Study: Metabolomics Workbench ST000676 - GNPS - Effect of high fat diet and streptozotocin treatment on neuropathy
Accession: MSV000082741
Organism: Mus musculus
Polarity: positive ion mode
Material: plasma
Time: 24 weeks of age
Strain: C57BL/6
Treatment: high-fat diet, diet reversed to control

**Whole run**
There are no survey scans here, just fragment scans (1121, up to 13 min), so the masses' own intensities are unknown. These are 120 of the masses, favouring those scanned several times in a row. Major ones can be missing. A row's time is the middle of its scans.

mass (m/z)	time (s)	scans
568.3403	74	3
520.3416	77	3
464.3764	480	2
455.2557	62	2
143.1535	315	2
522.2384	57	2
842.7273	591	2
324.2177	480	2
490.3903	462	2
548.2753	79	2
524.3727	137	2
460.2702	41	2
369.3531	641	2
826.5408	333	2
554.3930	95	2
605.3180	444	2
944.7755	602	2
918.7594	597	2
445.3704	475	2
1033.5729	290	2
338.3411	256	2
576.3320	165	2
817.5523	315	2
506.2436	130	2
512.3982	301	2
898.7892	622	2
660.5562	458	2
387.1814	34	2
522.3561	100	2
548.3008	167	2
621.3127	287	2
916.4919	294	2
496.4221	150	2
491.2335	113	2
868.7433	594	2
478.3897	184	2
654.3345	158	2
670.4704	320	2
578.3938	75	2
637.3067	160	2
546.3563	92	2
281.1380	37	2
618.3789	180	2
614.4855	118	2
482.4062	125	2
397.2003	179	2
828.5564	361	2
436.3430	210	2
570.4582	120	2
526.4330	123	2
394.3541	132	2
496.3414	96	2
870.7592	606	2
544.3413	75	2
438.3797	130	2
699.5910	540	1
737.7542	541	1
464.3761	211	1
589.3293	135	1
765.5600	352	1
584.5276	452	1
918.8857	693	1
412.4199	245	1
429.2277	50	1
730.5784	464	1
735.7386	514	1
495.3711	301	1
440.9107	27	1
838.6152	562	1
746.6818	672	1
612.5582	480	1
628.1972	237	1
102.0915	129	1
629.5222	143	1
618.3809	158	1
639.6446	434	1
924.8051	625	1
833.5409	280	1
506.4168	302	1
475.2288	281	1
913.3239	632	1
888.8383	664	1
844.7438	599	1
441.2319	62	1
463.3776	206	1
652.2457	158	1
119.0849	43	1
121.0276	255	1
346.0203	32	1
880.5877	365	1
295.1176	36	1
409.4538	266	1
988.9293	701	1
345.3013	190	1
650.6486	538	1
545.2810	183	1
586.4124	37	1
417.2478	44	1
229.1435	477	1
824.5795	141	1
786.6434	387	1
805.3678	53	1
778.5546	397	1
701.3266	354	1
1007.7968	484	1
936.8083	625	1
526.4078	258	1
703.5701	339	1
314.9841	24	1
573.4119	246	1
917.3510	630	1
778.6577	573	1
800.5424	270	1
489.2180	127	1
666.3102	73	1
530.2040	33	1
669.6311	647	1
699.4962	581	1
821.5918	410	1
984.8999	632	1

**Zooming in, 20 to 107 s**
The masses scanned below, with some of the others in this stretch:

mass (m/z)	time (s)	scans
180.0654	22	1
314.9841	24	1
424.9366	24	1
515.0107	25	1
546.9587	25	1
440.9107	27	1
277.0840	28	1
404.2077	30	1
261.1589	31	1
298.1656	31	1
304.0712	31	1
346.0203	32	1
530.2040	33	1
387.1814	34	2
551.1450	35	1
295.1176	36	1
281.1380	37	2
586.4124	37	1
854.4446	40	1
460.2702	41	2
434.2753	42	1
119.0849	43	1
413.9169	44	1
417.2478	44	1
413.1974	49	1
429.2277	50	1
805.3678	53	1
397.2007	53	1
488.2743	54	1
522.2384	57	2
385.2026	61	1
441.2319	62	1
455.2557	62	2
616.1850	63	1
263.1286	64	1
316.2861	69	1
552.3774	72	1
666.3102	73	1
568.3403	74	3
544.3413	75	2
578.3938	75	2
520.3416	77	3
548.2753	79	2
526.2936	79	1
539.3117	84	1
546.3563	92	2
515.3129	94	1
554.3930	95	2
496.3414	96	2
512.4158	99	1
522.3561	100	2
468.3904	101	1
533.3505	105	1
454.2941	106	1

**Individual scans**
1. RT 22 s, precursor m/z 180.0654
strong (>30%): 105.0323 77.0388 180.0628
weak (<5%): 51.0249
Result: The ion is C9H10NO3+. (p = 0.98).
Peaks: 105.0323: C7H5O+ (C2H5NO2 lost); 77.0388: C6H5+ (C3H5NO3 lost)

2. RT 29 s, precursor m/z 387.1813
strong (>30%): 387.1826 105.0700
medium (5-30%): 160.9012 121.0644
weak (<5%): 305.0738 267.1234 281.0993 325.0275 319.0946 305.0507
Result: Tentatively Cc1ccc(C2OC3COC(c4ccc(C)cc4)OC3C(C(O)CO)O2)cc1 (C22H26O6, [M+H]+). This scan alone may not settle the call. (p = 0.56).
Possible structures for C22H26O6 [M+H]+ (probability): Cc1ccc(C2OC3COC(c4ccc(C)cc4)OC3C(C(O)CO)O2)cc1 56%; Cc1ccc(COC2OC3COC(c4ccc(C)cc4)OC3C(O)C2O)cc1 4%; not listed 40%
Peaks: 387.1826: C22H27O6+ precursor; 267.1234: C14H19O5+ (C8H8O lost); 121.0644: C8H9O+; 105.0700: C8H9+

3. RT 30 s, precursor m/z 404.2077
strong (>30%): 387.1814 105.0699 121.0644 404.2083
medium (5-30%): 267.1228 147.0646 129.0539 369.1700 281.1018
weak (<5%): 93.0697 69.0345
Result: Elutes with scan 2, and together they fit one molecule, C22H26O6, as [M+H]+ there and [M+NH4]+ here. That would make the ion C22H30NO6+.
Possible structures for C22H26O6 [M+NH4]+ (probability): Cc1ccc(C2OC3COC(c4ccc(C)cc4)OC3C(C(O)CO)O2)cc1 47%; Cc1cccc(C2OC3COC(c4cccc(C)c4)OC3C(C(O)CO)O2)c1 6%; Cc1ccccc1C1OC2COC(c3ccccc3C)OC2C(C(O)CO)O1 5%; Cc1ccc(C2OCC(C3OC(c4ccc(C)cc4)OC3C(O)CO)O2)cc1 4%; not listed 38%
Peaks: 404.2083: C22H30NO6+ precursor; 387.1814: C22H27O6+ (NH3 lost); 369.1700: C22H25O5+ (H2O + NH3 lost); 281.1018: C14H17O6+ (C8H13N lost); 267.1228: C14H19O5+ (C8H11NO lost); 147.0646: C6H11O4+; 129.0539: C6H9O3+; 121.0644: C8H9O+; 105.0699: C8H9+; 93.0697: C7H9+; 69.0345: C4H5O+

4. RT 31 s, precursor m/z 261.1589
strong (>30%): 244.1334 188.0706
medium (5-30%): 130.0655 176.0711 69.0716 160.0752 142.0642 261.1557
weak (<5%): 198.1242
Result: C15H21N2O2+; most likely C15H20N2O2 as [M+H]+. No structure assigned. (p = 0.75).
Peaks: 244.1334: C15H18NO2+ (NH3 lost); 188.0706: C11H10NO2+ (C4H11N lost); 176.0711: C10H10NO2+ (C5H11N lost); 160.0752: C10H10NO+ (C5H11NO lost); 142.0642: C10H8N+ (C5H13NO2 lost); 130.0655: C9H8N+ (C6H13NO2 lost)

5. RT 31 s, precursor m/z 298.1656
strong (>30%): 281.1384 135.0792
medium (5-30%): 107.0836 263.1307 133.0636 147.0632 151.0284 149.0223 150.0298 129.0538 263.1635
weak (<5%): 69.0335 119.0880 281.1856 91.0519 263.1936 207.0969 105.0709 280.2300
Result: C15H24NO5+; most likely C15H20O5 as [M+NH4]+. No structure assigned. (p = 0.80).
Peaks: 281.1384: C15H21O5+ (NH3 lost); 149.0223: C8H5O3+; 135.0792: C9H11O+ (C6H13NO4 lost); 133.0636: C9H9O+ (C6H15NO4 lost); 129.0538: C6H9O3+ (C9H15NO2 lost); 69.0335: C4H5O+

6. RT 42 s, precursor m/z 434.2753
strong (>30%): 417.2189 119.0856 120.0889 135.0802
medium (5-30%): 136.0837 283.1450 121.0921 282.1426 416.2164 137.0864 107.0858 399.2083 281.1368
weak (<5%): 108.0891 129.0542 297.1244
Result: Fragments with one fitting formula: 119.0856 C9H11+, 107.0858 C8H11+.

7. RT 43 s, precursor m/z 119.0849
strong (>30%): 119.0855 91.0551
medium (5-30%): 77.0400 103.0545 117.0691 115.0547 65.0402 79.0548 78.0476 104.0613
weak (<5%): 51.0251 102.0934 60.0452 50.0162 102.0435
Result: The ion is C9H11+. (p = 1.00).
Peaks: 119.0855: C9H11+ precursor; 104.0613: C8H8+•; 103.0545: C8H7+ (CH4 lost); 91.0551: C7H7+ (C2H4 lost); 79.0548: C6H7+ (C3H4 lost)

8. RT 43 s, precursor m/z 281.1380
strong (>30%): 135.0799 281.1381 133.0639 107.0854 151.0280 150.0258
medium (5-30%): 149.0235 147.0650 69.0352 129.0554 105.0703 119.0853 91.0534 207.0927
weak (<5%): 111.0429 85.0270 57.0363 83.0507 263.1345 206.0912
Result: The ion is C15H21O5+. (p = 0.99).
Peaks: 281.1381: C15H21O5+ precursor; 149.0235: C8H5O3+ (C7H16O2 lost); 147.0650: C6H11O4+ (C9H10O lost); 135.0799: C9H11O+ (C6H10O4 lost); 133.0639: C9H9O+ (C6H12O4 lost); 129.0554: C6H9O3+ (C9H12O2 lost); 119.0853: C9H11+ (C6H10O5 lost); 111.0429: C6H7O2+ (C9H14O3 lost); 107.0854: C8H11+ (C7H10O5 lost); 105.0703: C8H9+ (C7H12O5 lost); 91.0534: C7H7+ (C8H14O5 lost)

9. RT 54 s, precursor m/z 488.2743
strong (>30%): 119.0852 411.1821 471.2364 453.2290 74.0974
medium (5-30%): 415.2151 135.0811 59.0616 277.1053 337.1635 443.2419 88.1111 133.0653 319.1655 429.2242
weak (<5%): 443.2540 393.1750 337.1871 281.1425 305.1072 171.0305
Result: Fragments with one fitting formula: 135.0811 C9H11O+, 119.0852 C9H11+, 88.1111 C5H14N+, 74.0974 C4H12N+.

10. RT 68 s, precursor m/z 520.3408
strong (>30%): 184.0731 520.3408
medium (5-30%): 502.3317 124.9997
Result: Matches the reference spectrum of LPC 18:2: C26H50NO7P, ion [M+H]+.
Peaks: 520.3408: C26H51NO7P+ precursor; 502.3317: C26H49NO6P+ (H2O lost); 184.0731: C5H15NO4P+; 124.9997: C2H6O4P+

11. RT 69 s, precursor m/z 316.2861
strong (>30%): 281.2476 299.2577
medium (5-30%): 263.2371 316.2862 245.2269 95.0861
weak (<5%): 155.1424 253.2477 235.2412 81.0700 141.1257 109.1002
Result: C18H38NO3+; most likely C18H34O3 as [M+NH4]+. No structure assigned. (p = 0.98). Class: Fatty Acyls.
Possible structures for C18H34O3 [M+NH4]+ (probability): 10-Oxooctadecanoic acid, CCCCCCCCC(=O)CCCCCCCCC(=O)O 19%; FA 18:1+1O, CCCCCCCCC1OC1CCCCCCCC(=O)O 13%; 9-Oxooctadecanoic acid, CCCCCCCCCC(=O)CCCCCCCC(=O)O 10%; 8-oxo-octadecanoic acid, CCCCCCCCCCC(=O)CCCCCCC(=O)O 3%; 12-Oxooctadecanoic acid, CCCCCCC(=O)CCCCCCCCCCC(=O)O 3%; not listed 52%
Peaks: 316.2862: C18H38NO3+ precursor; 299.2577: C18H35O3+ (NH3 lost); 281.2476: C18H33O2+ (H2O + NH3 lost); 263.2371: C18H31O+ (2 H2O + NH3 lost); 245.2269: C18H29+; 235.2412: C17H31+; 155.1424: C10H19O+ (C8H19NO2 lost); 95.0861: C7H11+; 81.0700: C6H9+

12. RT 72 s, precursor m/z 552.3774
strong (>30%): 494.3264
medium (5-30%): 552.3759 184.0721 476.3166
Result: Tentative composition C25H55NNaO10+. Another ion of the same compound would help confirm this.

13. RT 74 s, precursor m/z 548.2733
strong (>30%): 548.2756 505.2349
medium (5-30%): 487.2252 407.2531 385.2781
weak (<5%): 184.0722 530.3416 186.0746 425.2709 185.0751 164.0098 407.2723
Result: The ion is C27H44NNaO7P+. (p = 0.97). Class: Glycerophospholipids.
Peaks: 548.2756: C27H44NNaO7P+ precursor; 505.2349: C25H39NaO7P+ (C2H5N lost)

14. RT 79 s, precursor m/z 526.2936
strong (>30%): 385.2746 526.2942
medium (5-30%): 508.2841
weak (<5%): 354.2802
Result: Fragments are those of a lysophosphatidylethanolamine. Mass fits LPE 22:6, C27H44NO7P, as [M+H]+.
Peaks: 526.2942: C27H45NO7P+ precursor; 508.2841: C27H43NO6P+ (H2O lost); 385.2746: C25H37O3+ (C2H8NO4P lost); 354.2802: C24H36NO+ (C3H9O6P lost)

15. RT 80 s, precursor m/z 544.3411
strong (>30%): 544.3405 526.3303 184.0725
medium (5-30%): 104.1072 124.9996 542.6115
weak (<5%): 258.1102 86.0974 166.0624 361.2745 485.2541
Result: lysophosphatidylcholine; LPC 20:4; C28H50NO7P; [M+H]+. The chain is known only by its carbons and double bonds.
Peaks: 544.3405: C28H51NO7P+ precursor; 526.3303: C28H49NO6P+ (H2O lost); 184.0725: C5H15NO4P+; 166.0624: C5H13NO3P+; 124.9996: C2H6O4P+; 104.1072: C5H14NO+; 86.0974: C5H12N+

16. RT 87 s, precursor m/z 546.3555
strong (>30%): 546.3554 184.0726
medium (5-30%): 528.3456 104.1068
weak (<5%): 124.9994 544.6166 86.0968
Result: lysophosphatidylcholine; LPC 20:3; C28H52NO7P; [M+H]+.
Peaks: 546.3554: C28H53NO7P+ precursor; 528.3456: C28H51NO6P+ (H2O lost); 184.0726: C5H15NO4P+; 124.9994: C2H6O4P+; 104.1068: C5H14NO+

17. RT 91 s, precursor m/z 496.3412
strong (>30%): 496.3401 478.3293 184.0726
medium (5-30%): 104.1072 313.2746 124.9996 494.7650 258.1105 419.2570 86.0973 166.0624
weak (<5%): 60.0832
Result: Lipid: LPC 16:0 (C24H50NO7P, [M+H]+).
Peaks: 496.3401: C24H51NO7P+ precursor; 478.3293: C24H49NO6P+ (H2O lost); 419.2570: C21H40O6P+; 313.2746: C19H37O3+ (C5H14NO4P lost); 184.0726: C5H15NO4P+; 166.0624: C5H13NO3P+; 124.9996: C2H6O4P+; 104.1072: C5H14NO+; 86.0973: C5H12N+

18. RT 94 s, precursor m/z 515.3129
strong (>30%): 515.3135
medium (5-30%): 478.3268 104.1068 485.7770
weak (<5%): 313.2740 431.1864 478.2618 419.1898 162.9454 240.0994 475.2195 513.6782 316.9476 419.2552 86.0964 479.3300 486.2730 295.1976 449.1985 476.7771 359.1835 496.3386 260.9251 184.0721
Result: Fragments with one fitting formula: 104.1068 C5H14NO+, 86.0964 C5H12N+.

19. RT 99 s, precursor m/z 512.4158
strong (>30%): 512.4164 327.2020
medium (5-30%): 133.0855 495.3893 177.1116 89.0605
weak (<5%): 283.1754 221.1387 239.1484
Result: C26H58NO8+; most likely C26H54O8 as [M+NH4]+. No structure assigned. (p = 0.97). Class: Organooxygen compounds.
Possible structures for C26H54O8 [M+NH4]+ (probability): Dodecylheptaglycol, CCCCCCCCCCCCOCCOCCOCCOCCOCCOCCOCCO 18%; CCCCCCCCCCC(C)OCCOCCOCCOCCOCCOCCOCCO (in silico) 7%; CCCCCCCC(CCCC)OCCOCCOCCOCCOCCOCCOCCO 6%; not listed 69%
Peaks: 512.4164: C26H58NO8+ precursor; 495.3893: C26H55O8+ (NH3 lost); 327.2020: C14H31O8+ (C12H27N lost); 283.1754: C12H27O7+; 177.1116: C8H17O4+; 133.0855: C6H13O3+; 89.0605: C4H9O2+

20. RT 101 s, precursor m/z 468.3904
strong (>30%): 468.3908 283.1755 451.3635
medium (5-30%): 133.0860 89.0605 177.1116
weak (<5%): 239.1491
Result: C24H54NO7+; most likely C24H50O7 as [M+NH4]+. No structure assigned. (p = 0.98).
Possible structures for C24H50O7 [M+NH4]+ (probability): Hexaethylene glycol monododecyl ether, CCCCCCCCCCCCOCCOCCOCCOCCOCCOCCO 45%; CCCCCCCCCCC(C)OCCOCCOCCOCCOCCOCCO (in silico) 4%; CCCCCCCC(CCCC)OCCOCCOCCOCCOCCOCCO 3%; not listed 48%
Peaks: 468.3908: C24H54NO7+ precursor; 451.3635: C24H51O7+ (NH3 lost); 283.1755: C12H27O7+ (C12H27N lost)

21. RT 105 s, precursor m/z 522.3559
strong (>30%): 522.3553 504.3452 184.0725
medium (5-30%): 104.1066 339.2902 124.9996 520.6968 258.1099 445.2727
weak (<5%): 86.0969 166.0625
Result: Level 3: LPC 18:1 | C26H52NO7P | [M+H]+.
Peaks: 522.3553: C26H53NO7P+ precursor; 504.3452: C26H51NO6P+ (H2O lost); 445.2727: C23H42O6P+; 339.2902: C21H39O3+ (C5H14NO4P lost); 258.1099: C8H21NO6P+; 184.0725: C5H15NO4P+; 166.0625: C5H13NO3P+; 124.9996: C2H6O4P+; 104.1066: C5H14NO+; 86.0969: C5H12N+

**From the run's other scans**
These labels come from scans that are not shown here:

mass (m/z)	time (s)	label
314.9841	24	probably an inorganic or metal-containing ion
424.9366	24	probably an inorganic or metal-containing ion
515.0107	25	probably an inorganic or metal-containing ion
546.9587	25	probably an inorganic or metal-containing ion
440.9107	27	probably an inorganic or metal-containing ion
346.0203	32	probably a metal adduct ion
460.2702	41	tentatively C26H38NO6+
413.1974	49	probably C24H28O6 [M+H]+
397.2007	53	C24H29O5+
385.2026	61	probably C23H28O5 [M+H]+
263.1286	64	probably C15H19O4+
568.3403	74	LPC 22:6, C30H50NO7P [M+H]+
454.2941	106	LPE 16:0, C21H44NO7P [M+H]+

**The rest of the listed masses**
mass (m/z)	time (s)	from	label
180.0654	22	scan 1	C9H10NO3+
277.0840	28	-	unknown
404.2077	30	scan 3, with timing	probably [M+NH4]+ of the molecule that gives 387.1814 (C22H26O6)
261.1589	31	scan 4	probably C15H20N2O2 [M+H]+
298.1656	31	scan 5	probably C15H20O5 [M+NH4]+
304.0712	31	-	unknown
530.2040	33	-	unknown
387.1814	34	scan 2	tentatively Cc1ccc(C2OC3COC(c4ccc(C)cc4)OC3C(C(O)CO)O2)cc1, C22H26O6 [M+H]+
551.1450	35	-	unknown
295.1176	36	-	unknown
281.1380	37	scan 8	C15H21O5+
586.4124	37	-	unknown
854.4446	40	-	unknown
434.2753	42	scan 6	unknown
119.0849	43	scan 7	C9H11+
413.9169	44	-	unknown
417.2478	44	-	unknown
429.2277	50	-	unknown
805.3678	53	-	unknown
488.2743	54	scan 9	unknown
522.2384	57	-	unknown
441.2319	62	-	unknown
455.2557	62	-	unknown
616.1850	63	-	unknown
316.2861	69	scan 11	probably C18H34O3 [M+NH4]+
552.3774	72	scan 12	tentatively C25H55NNaO10+
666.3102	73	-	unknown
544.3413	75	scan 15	LPC 20:4, C28H50NO7P [M+H]+
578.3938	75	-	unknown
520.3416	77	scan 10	putatively LPC 18:2, C26H50NO7P [M+H]+
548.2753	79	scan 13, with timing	probably [M+Na]+ of the molecule that gives 526.2936 (LPE 22:6)
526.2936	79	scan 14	LPE 22:6, C27H44NO7P [M+H]+
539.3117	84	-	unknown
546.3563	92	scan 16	LPC 20:3, C28H52NO7P [M+H]+
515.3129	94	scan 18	unknown
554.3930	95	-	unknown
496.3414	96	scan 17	LPC 16:0, C24H50NO7P [M+H]+
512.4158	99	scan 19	probably C26H54O8 [M+NH4]+, in a PEG-type series, so probably a contaminant
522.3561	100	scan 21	LPC 18:1, C26H52NO7P [M+H]+
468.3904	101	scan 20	probably C24H50O7 [M+NH4]+, in a PEG-type series, so probably a contaminant
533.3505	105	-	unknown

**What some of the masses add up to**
- At 34 s, 2 masses probably come from one molecule, tentatively Cc1ccc(C2OC3COC(c4ccc(C)cc4)OC3C(C(O)CO)O2)cc1 (C22H26O6): 387.1814 [M+H]+ and 404.2077 [M+NH4]+.
- At 79 s, 2 masses probably come from one molecule, LPE 22:6 (C27H44NO7P): 526.2936 [M+H]+ and 548.2753 [M+Na]+.